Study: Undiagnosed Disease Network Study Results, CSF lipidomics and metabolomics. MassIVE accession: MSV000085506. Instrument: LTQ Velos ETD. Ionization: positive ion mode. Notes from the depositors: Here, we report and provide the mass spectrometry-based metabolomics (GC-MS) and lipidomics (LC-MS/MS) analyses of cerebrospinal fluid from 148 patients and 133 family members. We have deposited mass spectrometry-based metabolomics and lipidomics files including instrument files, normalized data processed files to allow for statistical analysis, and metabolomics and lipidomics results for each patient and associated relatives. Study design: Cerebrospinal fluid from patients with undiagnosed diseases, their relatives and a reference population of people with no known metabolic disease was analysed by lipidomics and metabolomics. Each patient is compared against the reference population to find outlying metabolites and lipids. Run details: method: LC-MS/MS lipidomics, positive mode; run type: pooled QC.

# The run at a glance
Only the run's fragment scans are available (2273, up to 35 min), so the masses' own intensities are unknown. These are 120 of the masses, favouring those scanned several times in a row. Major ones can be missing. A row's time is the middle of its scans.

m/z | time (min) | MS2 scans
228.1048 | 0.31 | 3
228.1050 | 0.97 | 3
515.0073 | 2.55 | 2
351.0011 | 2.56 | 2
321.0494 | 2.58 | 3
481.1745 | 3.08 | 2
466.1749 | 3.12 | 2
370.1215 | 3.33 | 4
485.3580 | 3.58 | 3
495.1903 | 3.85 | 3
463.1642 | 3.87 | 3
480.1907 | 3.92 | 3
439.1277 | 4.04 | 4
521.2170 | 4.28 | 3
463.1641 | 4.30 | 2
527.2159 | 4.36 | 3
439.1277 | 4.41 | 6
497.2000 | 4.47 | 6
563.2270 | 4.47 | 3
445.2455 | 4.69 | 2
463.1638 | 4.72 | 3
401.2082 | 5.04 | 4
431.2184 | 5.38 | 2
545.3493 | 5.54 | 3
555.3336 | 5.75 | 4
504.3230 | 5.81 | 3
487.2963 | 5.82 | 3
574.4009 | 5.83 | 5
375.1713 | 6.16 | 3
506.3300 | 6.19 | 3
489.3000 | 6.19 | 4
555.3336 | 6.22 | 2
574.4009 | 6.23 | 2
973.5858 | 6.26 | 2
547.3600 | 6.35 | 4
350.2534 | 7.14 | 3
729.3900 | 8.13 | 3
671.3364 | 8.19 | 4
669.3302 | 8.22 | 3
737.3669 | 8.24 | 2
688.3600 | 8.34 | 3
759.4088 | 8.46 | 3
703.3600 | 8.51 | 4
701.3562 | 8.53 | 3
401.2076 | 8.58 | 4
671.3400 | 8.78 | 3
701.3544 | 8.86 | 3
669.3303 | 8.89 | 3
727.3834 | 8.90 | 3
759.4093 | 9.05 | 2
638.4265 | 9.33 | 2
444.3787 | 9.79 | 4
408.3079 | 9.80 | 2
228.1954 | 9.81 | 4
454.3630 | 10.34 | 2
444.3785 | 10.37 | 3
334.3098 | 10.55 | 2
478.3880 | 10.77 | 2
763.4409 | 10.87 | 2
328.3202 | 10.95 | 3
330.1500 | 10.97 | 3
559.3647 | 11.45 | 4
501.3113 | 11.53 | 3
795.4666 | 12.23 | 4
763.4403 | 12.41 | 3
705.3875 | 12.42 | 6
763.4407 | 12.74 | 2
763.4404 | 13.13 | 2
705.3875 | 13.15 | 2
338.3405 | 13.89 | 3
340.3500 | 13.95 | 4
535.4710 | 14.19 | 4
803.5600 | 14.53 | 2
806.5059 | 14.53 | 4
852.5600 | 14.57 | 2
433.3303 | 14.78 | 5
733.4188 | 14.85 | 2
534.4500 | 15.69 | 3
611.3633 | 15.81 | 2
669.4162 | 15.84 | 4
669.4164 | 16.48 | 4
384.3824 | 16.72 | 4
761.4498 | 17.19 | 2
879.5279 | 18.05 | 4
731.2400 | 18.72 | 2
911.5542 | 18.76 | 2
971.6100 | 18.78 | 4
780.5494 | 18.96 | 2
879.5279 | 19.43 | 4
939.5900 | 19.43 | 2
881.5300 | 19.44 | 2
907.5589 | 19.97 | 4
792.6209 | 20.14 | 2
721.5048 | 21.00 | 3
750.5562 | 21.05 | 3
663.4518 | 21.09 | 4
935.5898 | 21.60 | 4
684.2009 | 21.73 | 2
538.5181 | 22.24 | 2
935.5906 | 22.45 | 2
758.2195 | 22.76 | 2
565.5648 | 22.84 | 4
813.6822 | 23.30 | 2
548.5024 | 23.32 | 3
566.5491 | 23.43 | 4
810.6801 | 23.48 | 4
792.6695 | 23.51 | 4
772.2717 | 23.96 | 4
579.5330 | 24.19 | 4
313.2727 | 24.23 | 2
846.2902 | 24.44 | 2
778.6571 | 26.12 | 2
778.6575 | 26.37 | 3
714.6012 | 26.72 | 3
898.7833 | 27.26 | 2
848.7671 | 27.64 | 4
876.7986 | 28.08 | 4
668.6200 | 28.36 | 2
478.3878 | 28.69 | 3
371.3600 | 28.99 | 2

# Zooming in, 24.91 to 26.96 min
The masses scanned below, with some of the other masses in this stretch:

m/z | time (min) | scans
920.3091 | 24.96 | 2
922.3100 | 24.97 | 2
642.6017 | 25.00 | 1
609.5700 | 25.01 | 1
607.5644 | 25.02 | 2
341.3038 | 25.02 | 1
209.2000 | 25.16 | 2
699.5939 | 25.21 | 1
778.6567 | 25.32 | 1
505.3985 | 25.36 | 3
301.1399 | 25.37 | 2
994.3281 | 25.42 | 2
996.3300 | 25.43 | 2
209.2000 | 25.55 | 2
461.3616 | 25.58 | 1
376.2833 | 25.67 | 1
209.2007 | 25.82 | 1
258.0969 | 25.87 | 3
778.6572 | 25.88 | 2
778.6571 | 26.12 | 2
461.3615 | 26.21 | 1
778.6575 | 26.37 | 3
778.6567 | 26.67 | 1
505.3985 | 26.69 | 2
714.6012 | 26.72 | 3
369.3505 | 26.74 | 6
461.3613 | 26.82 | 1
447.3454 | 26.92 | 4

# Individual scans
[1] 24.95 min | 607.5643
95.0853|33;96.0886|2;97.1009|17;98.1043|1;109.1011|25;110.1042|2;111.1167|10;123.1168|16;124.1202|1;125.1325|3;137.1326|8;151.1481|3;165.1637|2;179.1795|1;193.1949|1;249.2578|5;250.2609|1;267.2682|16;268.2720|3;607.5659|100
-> Composition C39H75O4+; not identified further. Class: Glycerolipids.
Peak assignments: 607.5659 C39H75O4+ precursor; 267.2682 C18H35O+; 249.2578 C18H33+; 165.1637 C12H21+; 151.1481 C11H19+; 137.1326 C10H17+; 125.1325 C9H17+; 123.1168 C9H15+; 111.1167 C8H15+; 109.1011 C8H13+; 97.1009 C7H13+; 95.0853 C7H11+

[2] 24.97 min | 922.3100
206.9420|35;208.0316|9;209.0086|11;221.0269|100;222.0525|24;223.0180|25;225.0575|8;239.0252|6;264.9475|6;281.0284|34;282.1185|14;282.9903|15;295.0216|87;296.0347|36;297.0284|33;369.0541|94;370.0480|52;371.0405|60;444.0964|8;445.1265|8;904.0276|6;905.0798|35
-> Reads as siloxane background ion. A better scan would help confirm this.

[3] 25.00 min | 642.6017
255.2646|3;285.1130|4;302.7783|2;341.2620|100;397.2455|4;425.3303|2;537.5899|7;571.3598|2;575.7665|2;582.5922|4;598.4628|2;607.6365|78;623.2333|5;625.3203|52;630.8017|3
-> Tentative composition C39H80NO5+. A better scan would help confirm this. Some main peaks are unassigned, so the spectrum may be mixed.

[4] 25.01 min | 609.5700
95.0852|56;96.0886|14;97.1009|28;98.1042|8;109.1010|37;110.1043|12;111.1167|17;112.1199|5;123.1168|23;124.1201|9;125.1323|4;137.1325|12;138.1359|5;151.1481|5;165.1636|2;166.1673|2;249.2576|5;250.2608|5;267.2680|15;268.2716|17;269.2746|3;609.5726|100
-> Tentative composition C39H75O4+. What was isolated is the M+2 isotope of that ion.

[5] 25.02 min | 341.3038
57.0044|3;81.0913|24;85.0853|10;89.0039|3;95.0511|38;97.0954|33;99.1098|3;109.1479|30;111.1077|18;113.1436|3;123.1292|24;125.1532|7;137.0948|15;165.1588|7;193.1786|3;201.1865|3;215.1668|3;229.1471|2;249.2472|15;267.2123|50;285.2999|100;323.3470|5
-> Tentative composition C21H41O3+. A better scan would help confirm this. Some main peaks are unassigned, so the spectrum may be mixed.

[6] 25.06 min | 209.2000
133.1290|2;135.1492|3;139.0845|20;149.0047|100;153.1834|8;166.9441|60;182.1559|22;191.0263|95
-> Tentative composition C13H25N2+. A better scan would help confirm this. Some main peaks are unassigned, so the spectrum may be mixed.

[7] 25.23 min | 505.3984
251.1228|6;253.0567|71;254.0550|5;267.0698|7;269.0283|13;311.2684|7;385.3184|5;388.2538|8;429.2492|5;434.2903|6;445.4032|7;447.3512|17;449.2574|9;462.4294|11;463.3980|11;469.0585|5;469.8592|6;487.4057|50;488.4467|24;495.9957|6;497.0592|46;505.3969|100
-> Tentative composition C30H53N2O4+. A better scan would help confirm this.

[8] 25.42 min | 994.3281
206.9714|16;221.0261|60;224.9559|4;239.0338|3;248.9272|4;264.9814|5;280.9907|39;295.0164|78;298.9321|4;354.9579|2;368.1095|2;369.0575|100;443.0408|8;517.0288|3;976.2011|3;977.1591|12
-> Reads as siloxane background ion. A better scan would help confirm this.

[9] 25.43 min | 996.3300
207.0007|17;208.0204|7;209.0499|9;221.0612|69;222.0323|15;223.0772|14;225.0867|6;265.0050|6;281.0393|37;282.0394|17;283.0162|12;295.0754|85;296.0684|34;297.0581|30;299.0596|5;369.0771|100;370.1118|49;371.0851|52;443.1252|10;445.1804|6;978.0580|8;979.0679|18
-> Reads as siloxane background ion. A better scan would help confirm this.

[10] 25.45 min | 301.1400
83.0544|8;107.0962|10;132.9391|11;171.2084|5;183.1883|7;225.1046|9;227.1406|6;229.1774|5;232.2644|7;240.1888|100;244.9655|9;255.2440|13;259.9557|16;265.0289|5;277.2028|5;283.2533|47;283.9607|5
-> Tentative composition C16H22NaO4+. A better scan would help confirm this.

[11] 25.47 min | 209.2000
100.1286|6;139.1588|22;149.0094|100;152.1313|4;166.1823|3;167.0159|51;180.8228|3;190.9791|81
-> Composition C13H25N2+; not identified further. A better scan would help confirm this. Some main peaks are unassigned, so the spectrum may be mixed.

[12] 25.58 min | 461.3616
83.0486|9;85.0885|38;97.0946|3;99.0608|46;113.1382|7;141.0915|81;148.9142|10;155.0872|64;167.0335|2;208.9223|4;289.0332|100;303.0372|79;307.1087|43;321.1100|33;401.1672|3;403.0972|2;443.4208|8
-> Composition C29H49O4+; not identified further. A better scan would help confirm this. Some main peaks are unassigned, so the spectrum may be mixed.

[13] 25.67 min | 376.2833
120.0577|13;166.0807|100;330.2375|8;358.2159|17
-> Tentative composition C23H38NO3+. Some main peaks are unassigned, so the spectrum may be mixed.

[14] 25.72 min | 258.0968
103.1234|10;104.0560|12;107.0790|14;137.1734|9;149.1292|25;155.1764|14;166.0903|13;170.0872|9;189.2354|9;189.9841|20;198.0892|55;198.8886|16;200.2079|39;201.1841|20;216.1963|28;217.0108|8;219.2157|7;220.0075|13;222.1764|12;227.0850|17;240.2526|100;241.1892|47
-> No formula scored well. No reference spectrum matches.

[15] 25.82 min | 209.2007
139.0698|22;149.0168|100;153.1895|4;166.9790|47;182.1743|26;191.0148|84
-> Composition C13H25N2+; not identified further. A better scan would help confirm this. Some main peaks are unassigned, so the spectrum may be mixed.

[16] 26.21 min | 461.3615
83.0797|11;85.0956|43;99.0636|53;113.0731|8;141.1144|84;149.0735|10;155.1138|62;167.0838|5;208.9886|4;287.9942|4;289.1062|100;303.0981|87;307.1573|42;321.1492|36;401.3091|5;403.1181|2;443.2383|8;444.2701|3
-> Tentative composition C29H49O4+. This ion alone may not settle the call. Some main peaks are unassigned, so the spectrum may be mixed.

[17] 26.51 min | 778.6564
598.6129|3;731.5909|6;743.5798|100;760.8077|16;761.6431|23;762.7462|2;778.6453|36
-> Tentative composition C47H88NO7+. A better scan would help confirm this. Some main peaks are unassigned, so the spectrum may be mixed.

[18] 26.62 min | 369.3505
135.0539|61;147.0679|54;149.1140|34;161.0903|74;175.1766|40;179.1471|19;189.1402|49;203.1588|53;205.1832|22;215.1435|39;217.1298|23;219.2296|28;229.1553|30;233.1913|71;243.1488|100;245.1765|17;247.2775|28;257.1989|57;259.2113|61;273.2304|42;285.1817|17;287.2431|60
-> Composition C27H45+; not identified further. A better scan would help confirm this. Some main peaks are unassigned, so the spectrum may be mixed.

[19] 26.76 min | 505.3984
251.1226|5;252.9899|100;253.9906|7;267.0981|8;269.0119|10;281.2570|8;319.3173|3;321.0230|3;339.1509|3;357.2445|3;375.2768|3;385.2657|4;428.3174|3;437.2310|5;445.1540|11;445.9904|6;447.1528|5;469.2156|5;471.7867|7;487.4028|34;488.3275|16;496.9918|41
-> Tentative composition C30H53N2O4+. A better scan would help confirm this. Some main peaks are unassigned, so the spectrum may be mixed.

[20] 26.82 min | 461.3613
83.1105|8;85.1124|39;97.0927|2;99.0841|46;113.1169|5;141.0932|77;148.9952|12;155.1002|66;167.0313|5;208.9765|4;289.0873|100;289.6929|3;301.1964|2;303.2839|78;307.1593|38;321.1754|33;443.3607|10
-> Tentative composition C29H49O4+. A better scan would help confirm this. Some main peaks are unassigned, so the spectrum may be mixed.

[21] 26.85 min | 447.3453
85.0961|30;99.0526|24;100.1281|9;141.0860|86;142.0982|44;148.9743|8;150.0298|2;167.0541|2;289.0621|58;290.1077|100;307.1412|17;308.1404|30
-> Composition C28H47O4+; not identified further. A better scan would help confirm this. Some main peaks are unassigned, so the spectrum may be mixed.

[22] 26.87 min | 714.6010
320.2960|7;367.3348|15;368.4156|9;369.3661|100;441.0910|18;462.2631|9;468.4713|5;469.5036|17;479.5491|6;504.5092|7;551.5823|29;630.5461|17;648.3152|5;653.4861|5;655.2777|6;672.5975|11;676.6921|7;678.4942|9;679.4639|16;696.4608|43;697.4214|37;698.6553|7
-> Tentative composition C45H80NO5+.

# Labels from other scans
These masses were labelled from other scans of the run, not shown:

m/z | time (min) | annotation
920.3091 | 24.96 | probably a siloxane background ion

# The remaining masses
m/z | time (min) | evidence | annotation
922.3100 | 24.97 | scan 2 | probably a siloxane background ion
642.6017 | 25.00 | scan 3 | tentatively C39H80NO5+ (the spectrum may be mixed)
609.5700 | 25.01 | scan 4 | perhaps an isotope peak of C39H75O4+
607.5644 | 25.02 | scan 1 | C39H75O4+
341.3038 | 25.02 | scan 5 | tentatively C21H41O3+ (the spectrum may be mixed)
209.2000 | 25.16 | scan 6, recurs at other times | tentatively C13H25N2+ (the spectrum may be mixed) (perhaps background, or a peak's tail)
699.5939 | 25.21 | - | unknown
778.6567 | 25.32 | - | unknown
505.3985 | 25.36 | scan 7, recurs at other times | tentatively C30H53N2O4+ (perhaps background, or a peak's tail)
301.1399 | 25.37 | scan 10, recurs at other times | tentatively C16H22NaO4+ (perhaps background, or a peak's tail)
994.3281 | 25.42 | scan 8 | probably a siloxane background ion
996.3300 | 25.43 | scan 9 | probably a siloxane background ion
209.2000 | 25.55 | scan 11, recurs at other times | probably C13H25N2+ (the spectrum may be mixed) (perhaps background, or a peak's tail)
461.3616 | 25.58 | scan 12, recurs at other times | probably C29H49O4+ (the spectrum may be mixed) (perhaps background, or a peak's tail)
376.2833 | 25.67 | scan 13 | tentatively C23H38NO3+ (the spectrum may be mixed)
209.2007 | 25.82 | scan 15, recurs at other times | probably C13H25N2+ (the spectrum may be mixed) (perhaps background, or a peak's tail)
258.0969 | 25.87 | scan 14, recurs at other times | unknown (perhaps background, or a peak's tail)
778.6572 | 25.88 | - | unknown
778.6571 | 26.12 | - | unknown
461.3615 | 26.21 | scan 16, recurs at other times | tentatively C29H49O4+ (the spectrum may be mixed) (perhaps background, or a peak's tail)
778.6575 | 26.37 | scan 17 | tentatively C47H88NO7+ (the spectrum may be mixed)
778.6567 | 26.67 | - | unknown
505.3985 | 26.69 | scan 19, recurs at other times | tentatively C30H53N2O4+ (the spectrum may be mixed) (perhaps background, or a peak's tail)
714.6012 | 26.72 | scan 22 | tentatively C45H80NO5+
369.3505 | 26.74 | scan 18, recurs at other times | probably C27H45+ (the spectrum may be mixed) (perhaps background, or a peak's tail)
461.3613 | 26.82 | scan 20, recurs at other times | tentatively C29H49O4+ (the spectrum may be mixed) (perhaps background, or a peak's tail)
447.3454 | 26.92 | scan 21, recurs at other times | probably C28H47O4+ (the spectrum may be mixed) (perhaps background, or a peak's tail)